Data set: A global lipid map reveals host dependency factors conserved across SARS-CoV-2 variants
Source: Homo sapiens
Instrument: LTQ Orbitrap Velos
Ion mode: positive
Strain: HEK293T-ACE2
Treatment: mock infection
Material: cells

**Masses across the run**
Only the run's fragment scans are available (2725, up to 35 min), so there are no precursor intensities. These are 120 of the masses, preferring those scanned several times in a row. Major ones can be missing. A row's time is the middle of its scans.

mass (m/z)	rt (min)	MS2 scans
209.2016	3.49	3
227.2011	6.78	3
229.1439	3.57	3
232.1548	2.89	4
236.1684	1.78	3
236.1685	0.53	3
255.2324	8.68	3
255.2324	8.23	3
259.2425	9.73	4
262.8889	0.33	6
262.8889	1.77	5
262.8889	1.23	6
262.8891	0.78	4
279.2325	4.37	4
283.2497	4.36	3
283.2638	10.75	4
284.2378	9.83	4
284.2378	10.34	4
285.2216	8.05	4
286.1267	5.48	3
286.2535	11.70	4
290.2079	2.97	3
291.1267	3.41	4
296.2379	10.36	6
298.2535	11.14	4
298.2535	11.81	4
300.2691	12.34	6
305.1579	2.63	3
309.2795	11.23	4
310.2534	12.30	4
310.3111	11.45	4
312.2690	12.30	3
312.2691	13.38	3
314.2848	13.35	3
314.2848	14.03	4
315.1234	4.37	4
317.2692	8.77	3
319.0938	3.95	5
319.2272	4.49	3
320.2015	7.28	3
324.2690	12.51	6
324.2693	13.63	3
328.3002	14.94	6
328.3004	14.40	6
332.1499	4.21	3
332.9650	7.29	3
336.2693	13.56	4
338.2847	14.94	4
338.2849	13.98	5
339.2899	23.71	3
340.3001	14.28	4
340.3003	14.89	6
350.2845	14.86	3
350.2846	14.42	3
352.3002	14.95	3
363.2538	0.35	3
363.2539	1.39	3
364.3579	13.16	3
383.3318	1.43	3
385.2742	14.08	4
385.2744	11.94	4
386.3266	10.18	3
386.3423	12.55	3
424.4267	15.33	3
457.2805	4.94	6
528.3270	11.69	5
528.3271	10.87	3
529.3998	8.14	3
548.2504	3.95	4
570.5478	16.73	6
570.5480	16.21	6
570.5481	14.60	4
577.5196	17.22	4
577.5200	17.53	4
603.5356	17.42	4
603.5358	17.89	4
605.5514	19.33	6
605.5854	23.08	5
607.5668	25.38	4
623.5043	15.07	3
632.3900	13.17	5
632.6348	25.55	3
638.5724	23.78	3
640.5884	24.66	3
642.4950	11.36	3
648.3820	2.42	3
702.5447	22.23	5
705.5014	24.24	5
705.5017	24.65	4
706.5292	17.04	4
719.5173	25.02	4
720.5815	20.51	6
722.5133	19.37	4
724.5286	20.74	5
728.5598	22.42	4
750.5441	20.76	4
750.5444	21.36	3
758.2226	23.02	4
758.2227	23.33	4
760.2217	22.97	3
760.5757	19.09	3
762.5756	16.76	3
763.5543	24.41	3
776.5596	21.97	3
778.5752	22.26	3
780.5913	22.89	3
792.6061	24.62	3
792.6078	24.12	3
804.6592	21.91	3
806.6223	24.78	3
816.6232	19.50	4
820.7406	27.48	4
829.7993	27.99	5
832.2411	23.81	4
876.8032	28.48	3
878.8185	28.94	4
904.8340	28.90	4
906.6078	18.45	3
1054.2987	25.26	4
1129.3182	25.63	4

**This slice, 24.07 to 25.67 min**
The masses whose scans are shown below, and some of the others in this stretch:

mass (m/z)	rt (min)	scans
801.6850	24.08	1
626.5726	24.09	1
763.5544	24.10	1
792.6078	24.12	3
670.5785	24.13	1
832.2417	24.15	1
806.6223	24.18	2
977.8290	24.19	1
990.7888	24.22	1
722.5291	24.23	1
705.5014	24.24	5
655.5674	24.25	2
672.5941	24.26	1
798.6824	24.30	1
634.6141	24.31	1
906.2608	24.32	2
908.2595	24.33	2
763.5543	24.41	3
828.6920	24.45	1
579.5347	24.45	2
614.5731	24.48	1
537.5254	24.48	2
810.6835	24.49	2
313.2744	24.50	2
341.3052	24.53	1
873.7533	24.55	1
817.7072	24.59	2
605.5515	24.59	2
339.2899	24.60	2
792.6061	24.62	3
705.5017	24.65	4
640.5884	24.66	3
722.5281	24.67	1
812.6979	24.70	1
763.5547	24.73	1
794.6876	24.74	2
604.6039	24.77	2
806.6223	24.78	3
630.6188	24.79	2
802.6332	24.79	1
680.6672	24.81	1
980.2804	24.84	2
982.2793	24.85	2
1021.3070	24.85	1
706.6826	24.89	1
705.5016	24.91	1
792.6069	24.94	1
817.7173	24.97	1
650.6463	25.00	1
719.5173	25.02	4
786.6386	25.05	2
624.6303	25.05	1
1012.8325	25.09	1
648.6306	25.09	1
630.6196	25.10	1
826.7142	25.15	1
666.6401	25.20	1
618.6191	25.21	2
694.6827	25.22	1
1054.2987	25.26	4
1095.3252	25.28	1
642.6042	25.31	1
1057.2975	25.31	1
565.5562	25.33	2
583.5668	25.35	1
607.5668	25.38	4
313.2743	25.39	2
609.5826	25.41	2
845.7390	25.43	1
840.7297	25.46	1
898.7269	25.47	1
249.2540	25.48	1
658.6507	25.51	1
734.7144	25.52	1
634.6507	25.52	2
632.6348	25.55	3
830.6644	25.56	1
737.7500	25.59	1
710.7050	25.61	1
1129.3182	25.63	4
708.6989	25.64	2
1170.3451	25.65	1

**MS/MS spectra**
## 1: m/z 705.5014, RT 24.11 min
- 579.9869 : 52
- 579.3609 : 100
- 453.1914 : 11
Ion formula probably C45H70O4P+. (p = 0.59).
Fragment ions: 579.3609 = C36H52O4P+ loss of C9H18

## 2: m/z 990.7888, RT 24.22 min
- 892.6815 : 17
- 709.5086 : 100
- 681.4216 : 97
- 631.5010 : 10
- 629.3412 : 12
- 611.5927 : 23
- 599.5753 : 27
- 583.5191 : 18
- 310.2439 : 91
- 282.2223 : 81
Ion formula probably C59H109NO8P+. This scan alone may not settle the call. (p = 0.71).
Fragment ions: 892.6815 = C52H95NO8P+ loss of C7H14 | 599.5753 = C41H75O2+ | 282.2223 = C20H28N+

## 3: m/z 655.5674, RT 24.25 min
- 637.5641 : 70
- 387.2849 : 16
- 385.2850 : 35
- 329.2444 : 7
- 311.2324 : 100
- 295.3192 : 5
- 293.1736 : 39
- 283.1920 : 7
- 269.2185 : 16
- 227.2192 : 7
Ion formula C43H75O4+; adduct and structure open. This scan alone may not settle the call. Some main peaks are unassigned, so the spectrum may be mixed.

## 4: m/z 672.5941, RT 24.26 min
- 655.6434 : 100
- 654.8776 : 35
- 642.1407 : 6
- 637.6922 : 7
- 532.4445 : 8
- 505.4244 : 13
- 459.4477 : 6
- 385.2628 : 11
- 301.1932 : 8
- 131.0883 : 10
Ion formula probably C43H78NO4+. This scan alone may not settle the call. Some main peaks are unassigned, so the spectrum may be mixed.

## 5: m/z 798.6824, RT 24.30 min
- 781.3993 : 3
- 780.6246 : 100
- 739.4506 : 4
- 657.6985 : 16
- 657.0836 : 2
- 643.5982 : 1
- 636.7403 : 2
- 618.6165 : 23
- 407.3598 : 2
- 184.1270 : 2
Ion formula probably C47H92NO8+. This scan alone may not settle the call. Some main peaks are unassigned, so the spectrum may be mixed.

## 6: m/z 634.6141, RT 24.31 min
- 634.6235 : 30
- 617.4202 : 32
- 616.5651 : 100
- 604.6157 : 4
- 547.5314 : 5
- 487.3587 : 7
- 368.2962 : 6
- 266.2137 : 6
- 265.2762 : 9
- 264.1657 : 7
Ion formula probably C41H80NO3+. This scan alone may not settle the call. Some main peaks are unassigned, so the spectrum may be mixed.

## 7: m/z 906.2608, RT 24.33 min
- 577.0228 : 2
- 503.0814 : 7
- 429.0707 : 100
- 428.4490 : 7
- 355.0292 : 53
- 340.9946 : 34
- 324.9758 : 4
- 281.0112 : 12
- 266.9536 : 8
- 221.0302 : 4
Likely siloxane background ion. This scan alone may not settle the call. (p = 0.93)

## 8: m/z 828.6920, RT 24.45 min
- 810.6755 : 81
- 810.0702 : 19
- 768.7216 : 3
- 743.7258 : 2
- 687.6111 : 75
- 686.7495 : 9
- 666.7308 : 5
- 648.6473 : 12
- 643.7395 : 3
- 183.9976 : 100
Ion formula probably C48H94NO9+. This scan alone may not settle the call.

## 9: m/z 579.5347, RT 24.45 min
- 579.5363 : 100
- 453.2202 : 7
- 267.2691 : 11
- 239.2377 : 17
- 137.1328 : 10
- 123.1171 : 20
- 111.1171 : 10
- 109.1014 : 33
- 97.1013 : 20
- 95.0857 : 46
Ion formula probably C37H71O4+.
Fragment ions: 579.5363 = C37H71O4+ precursor | 267.2691 = C18H35O+ | 239.2377 = C16H31O+ | 137.1328 = C10H17+ | 123.1171 = C9H15+ | 111.1171 = C8H15+ | 109.1014 = C8H13+ | 97.1013 = C7H13+ | 95.0857 = C7H11+

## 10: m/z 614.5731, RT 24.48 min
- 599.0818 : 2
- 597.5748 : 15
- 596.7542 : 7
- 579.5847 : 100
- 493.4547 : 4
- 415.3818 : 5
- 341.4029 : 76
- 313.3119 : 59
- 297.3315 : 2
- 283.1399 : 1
Ion formula probably C37H76NO5+. This scan alone may not settle the call.

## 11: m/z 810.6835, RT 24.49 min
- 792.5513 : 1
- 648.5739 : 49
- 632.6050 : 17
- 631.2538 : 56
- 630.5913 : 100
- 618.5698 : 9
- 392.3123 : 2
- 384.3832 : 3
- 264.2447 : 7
Ion formula probably C48H92NO8+.

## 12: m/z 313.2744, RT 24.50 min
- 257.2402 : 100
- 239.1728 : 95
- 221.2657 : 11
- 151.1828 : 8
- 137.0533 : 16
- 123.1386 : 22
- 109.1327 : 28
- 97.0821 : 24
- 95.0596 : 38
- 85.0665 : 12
Ion formula C19H37O3+; adduct and structure open. This scan alone may not settle the call. Some main peaks are unassigned, so the spectrum may be mixed.

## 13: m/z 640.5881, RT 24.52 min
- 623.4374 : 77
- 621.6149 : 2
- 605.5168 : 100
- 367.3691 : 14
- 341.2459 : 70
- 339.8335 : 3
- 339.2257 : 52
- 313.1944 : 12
Ion formula probably C39H78NO5+. Some main peaks are unassigned, so the spectrum may be mixed.

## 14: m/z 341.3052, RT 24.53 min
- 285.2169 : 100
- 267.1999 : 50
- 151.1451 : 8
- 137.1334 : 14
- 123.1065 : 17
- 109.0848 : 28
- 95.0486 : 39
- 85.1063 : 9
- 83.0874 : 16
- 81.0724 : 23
Ion formula probably C21H41O3+. This scan alone may not settle the call. Some main peaks are unassigned, so the spectrum may be mixed.

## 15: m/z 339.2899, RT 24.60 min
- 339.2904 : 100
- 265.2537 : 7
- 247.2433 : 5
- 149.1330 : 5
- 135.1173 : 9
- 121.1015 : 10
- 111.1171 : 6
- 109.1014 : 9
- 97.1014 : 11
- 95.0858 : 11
C21H39O3+; most likely C21H40O4 as [M+H-H2O]+. No structure assigned. (p = 0.84).
Fragment ions: 339.2904 = C21H39O3+ precursor | 265.2537 = C18H33O+ loss of C3H6O2 | 247.2433 = C18H31+ loss of C3H8O3 | 149.1330 = C11H17+ loss of C10H22O3 | 135.1173 = C10H15+ | 121.1015 = C9H13+ | 111.1171 = C8H15+ | 109.1014 = C8H13+ | 97.1014 = C7H13+ | 95.0858 = C7H11+

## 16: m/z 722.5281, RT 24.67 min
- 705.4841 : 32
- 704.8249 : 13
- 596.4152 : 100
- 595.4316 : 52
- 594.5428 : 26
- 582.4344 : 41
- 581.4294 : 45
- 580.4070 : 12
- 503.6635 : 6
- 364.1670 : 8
Ion formula probably C45H73NO4P+. Another ion of the same compound would help confirm this. Some main peaks are unassigned, so the spectrum may be mixed.

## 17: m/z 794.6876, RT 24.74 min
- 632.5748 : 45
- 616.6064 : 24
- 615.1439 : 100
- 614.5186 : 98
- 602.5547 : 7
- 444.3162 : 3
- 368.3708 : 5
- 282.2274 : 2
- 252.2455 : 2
Ion formula C48H92NO7+; adduct and structure open. This scan alone may not settle the call. Some main peaks are unassigned, so the spectrum may be mixed.

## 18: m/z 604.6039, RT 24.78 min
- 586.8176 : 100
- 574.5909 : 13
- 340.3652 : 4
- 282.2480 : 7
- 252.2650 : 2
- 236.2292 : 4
Ion formula C40H78NO2+; adduct and structure open. This scan alone may not settle the call. Some main peaks are unassigned, so the spectrum may be mixed.

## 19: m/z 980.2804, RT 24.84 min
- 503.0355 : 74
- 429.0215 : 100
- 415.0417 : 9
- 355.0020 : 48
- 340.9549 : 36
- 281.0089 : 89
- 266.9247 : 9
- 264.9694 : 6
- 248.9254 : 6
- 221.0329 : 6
Likely siloxane background ion. This scan alone may not settle the call. (p = 0.93)

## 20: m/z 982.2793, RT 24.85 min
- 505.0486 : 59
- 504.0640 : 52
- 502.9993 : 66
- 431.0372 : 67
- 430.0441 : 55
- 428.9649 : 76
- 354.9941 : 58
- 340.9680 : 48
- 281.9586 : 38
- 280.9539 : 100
Likely siloxane background ion. This scan alone may not settle the call. (p = 0.93)

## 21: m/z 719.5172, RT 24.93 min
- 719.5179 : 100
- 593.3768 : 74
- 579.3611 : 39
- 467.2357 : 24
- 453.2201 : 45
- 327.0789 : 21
Ion formula probably C46H72O4P+. This scan alone may not settle the call. (p = 0.72).
Fragment ions: 719.5179 = C46H72O4P+ precursor | 593.3768 = C37H54O4P+ loss of C9H18 | 579.3611 = C36H52O4P+ loss of C10H20 | 467.2357 = C28H36O4P+ | 453.2201 = C27H34O4P+ | 327.0789 = C18H16O4P+

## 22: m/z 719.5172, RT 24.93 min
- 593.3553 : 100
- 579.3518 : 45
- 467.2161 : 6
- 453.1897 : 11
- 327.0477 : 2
Ion formula probably C46H72O4P+. This scan alone may not settle the call. Some main peaks are unassigned, so the spectrum may be mixed.

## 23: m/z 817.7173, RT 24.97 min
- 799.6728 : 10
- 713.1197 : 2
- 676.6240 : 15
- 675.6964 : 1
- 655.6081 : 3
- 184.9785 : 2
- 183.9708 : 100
Ion formula probably C47H98N2O6P+. This scan alone may not settle the call. Some main peaks are unassigned, so the spectrum may be mixed.

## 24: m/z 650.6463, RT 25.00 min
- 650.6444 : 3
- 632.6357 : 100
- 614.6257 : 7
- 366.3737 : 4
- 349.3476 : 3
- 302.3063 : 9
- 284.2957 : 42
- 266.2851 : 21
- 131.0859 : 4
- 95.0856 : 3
A weak lead: Cer 42:1;O2, C42H83NO3, [M+H]+. (p = 0.67).
Fragment ions: 650.6444 = C42H84NO3+ precursor | 632.6357 = C42H82NO2+ loss of H2O | 614.6257 = C42H80NO+ loss of 2 H2O | 302.3063 = C18H40NO2+ | 284.2957 = C18H38NO+ | 266.2851 = C18H36N+

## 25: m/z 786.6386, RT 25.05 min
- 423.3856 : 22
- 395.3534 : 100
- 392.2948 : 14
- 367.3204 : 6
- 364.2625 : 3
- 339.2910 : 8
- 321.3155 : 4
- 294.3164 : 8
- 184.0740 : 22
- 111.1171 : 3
A weak lead: PE O-40:2, C45H88NO7P, [M+H]+. (p = 0.61).
Fragment ions: 423.3856 = C27H51O3+ | 395.3534 = C25H47O3+ | 367.3204 = C23H43O3+ | 339.2910 = C21H39O3+ | 294.3164 = C20H40N+ | 184.0740 = C5H15NO4P+

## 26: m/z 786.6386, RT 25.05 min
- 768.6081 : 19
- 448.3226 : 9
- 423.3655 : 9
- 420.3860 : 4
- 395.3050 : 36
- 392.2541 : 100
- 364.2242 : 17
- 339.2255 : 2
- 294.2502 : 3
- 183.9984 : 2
Ion formula C45H89NO7P+; adduct and structure open. This scan alone may not settle the call.

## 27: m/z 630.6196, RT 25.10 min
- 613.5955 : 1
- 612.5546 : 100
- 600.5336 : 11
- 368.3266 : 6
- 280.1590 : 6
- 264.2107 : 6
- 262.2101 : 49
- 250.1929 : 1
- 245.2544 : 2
Likely inorganic or metal-containing ion. (p = 0.80)

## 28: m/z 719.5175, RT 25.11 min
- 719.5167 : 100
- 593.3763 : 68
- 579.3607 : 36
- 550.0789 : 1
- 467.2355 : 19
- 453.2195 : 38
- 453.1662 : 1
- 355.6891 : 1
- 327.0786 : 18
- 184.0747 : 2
C46H72O4P+; most likely C46H71O4P as [M+H]+. No structure assigned. (p = 0.72).
Fragment ions: 719.5167 = C46H72O4P+ precursor | 593.3763 = C37H54O4P+ loss of C9H18 | 579.3607 = C36H52O4P+ loss of C10H20 | 467.2355 = C28H36O4P+ | 453.2195 = C27H34O4P+ | 327.0786 = C18H16O4P+

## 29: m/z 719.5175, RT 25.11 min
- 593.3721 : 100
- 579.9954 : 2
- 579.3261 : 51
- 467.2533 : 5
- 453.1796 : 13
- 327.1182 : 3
Ion formula probably C46H72O4P+. This scan alone may not settle the call.

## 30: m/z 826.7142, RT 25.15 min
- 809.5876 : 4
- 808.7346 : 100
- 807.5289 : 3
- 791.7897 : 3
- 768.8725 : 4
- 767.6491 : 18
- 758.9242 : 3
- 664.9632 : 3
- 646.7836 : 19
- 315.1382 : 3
Ion formula probably C49H96NO8+. This scan alone may not settle the call. Some main peaks are unassigned, so the spectrum may be mixed.

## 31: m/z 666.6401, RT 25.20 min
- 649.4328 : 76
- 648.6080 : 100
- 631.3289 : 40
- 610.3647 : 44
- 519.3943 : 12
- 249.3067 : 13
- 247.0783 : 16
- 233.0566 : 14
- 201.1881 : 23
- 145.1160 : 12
Ion formula probably C42H84NO4+. Some main peaks are unassigned, so the spectrum may be mixed.

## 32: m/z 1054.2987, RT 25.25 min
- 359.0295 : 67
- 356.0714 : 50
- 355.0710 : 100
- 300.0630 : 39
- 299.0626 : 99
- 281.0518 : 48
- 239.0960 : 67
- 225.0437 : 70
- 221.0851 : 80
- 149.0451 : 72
Small ions: 149.0451 C5H9O5+. No confident formula. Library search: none.

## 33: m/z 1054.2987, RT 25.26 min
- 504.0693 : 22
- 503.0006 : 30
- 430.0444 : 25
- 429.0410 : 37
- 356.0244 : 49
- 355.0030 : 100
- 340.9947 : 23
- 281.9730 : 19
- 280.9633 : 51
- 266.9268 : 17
Likely siloxane background ion. This scan alone may not settle the call. (p = 0.93)

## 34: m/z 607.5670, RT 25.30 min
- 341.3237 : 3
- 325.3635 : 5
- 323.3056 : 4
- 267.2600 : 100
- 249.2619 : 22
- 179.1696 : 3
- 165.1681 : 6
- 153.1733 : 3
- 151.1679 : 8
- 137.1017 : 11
Ion formula C39H75O4+; adduct and structure open. This scan alone may not settle the call. Some main peaks are unassigned, so the spectrum may be mixed.

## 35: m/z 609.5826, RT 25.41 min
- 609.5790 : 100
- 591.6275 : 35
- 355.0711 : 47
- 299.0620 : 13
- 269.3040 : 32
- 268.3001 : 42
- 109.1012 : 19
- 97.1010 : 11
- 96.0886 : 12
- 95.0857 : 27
Small ions: 109.1012 C8H13+, 97.1010 C7H13+, 95.0857 C7H11+. No confident formula. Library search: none.

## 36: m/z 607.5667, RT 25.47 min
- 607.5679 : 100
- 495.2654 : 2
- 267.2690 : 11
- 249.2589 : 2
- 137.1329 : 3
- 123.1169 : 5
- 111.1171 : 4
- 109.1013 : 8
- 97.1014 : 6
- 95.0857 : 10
Ion formula C39H75O4+; adduct and structure open. (p = 1.00). Likely class: Glycerolipids.
Fragment ions: 607.5679 = C39H75O4+ precursor | 267.2690 = C18H35O+ | 249.2589 = C18H33+ | 137.1329 = C10H17+ | 123.1169 = C9H15+ | 111.1171 = C8H15+ | 109.1013 = C8H13+ | 97.1014 = C7H13+ | 95.0857 = C7H11+

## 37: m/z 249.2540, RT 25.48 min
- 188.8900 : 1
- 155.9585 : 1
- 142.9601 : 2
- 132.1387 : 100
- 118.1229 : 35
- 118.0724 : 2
Small ions: 132.1387 C7H18NO+, 118.1229 C6H16NO+. No confident formula. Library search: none.

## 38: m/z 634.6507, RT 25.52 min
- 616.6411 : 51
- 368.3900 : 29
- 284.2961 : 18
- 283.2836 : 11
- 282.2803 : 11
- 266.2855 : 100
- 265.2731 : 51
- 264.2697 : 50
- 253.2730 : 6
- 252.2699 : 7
Ion formula probably C42H84NO2+. (p = 0.59).
Possible structures for C42H83NO2 [M+H]+ (probability): N-[(E,2S,3R)-3-hydroxyoctadec-4-en-2-yl]tetracosanamide, CCCCCCCCCCCCCC=CC(O)C(C)NC(=O)CCCCCCCCCCCCCCCCCCCCCCC: 0.12 | CCCCCCCCCCCCCC=CC(O)CCNC(=O)CCCCCCCCCCCCCCCCCCCCCCC (in silico): 0.05 | CCCCCCCCCCCCCC=CCC(CO)NC(=O)CCCCCCCCCCCCCCCCCCCCCCC (in silico): 0.03 | none of these: 0.80
Fragment ions: 616.6411 = C42H82NO+ loss of H2O | 368.3900 = C24H50NO+ | 284.2961 = C18H38NO+ | 282.2803 = C18H36NO+ | 266.2855 = C18H36N+ | 264.2697 = C18H34N+ | 252.2699 = C17H34N+

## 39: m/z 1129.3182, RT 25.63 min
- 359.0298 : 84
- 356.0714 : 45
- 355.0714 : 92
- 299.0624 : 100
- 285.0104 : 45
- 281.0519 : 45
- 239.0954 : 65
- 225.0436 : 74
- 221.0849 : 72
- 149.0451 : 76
Small ions: 149.0451 C5H9O5+. No confident formula. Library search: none.

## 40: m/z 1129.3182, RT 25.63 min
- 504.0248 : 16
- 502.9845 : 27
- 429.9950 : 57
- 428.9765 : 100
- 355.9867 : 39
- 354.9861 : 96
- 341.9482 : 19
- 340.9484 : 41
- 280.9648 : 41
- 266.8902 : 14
Likely siloxane background ion. This scan alone may not settle the call. (p = 0.93)

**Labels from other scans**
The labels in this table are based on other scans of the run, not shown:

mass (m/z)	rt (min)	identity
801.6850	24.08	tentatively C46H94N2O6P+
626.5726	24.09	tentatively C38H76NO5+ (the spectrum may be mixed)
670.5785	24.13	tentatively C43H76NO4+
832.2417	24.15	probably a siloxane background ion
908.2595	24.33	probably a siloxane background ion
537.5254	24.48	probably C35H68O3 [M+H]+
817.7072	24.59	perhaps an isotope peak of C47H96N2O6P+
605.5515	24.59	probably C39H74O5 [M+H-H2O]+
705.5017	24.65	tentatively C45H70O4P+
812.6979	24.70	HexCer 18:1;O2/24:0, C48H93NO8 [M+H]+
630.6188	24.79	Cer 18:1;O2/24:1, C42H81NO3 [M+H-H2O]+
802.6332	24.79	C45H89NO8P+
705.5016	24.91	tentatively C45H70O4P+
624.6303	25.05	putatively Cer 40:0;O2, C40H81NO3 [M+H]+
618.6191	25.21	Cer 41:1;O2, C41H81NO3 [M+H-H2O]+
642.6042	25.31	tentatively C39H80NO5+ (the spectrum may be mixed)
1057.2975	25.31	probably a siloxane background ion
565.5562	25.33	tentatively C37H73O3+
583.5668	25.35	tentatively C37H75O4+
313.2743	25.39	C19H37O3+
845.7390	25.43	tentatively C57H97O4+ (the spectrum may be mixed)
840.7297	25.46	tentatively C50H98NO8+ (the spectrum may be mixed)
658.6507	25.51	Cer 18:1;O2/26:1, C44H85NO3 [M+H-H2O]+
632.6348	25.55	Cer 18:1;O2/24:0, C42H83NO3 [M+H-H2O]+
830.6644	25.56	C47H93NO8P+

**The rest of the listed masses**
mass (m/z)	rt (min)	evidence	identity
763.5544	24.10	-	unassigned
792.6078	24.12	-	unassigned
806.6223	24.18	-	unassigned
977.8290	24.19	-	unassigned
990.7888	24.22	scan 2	tentatively C59H109NO8P+
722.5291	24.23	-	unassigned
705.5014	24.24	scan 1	tentatively C45H70O4P+
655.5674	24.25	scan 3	probably C43H75O4+ (the spectrum may be mixed)
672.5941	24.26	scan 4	tentatively C43H78NO4+ (the spectrum may be mixed)
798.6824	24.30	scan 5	tentatively C47H92NO8+ (the spectrum may be mixed)
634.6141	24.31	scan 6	tentatively C41H80NO3+ (the spectrum may be mixed)
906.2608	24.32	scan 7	probably a siloxane background ion
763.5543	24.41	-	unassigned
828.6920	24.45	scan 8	tentatively C48H94NO9+
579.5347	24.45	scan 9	tentatively C37H71O4+
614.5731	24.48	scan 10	tentatively C37H76NO5+
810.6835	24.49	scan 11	tentatively C48H92NO8+
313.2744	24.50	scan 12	probably C19H37O3+ (the spectrum may be mixed)
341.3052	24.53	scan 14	tentatively C21H41O3+ (the spectrum may be mixed)
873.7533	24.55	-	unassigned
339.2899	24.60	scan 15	probably C21H40O4 [M+H-H2O]+
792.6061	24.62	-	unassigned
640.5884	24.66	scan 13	tentatively C39H78NO5+ (the spectrum may be mixed)
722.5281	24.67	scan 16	tentatively C45H73NO4P+ (the spectrum may be mixed)
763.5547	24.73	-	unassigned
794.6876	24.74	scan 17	probably C48H92NO7+ (the spectrum may be mixed)
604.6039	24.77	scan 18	probably C40H78NO2+ (the spectrum may be mixed)
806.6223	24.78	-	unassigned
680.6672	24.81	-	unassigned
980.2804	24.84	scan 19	probably a siloxane background ion
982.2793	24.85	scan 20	probably a siloxane background ion
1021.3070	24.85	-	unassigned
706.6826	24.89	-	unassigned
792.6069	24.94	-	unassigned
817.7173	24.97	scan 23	tentatively C47H98N2O6P+ (the spectrum may be mixed)
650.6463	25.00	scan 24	tentatively Cer 42:1;O2, C42H83NO3 [M+H]+
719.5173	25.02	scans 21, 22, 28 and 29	probably C46H71O4P [M+H]+
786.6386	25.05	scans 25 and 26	tentatively PE O-40:2, C45H88NO7P [M+H]+
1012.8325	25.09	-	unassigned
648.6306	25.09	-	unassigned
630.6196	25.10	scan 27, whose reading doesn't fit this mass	unassigned
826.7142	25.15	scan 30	tentatively C49H96NO8+ (the spectrum may be mixed)
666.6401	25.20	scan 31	tentatively C42H84NO4+ (the spectrum may be mixed)
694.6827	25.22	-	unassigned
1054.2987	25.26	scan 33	probably a siloxane background ion
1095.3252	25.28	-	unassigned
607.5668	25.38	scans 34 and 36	probably C39H75O4+ (the spectrum may be mixed)
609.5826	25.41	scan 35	unassigned
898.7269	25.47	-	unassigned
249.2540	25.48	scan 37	unassigned
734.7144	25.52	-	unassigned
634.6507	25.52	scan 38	tentatively C42H84NO2+
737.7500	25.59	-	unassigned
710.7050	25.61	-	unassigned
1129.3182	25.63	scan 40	probably a siloxane background ion
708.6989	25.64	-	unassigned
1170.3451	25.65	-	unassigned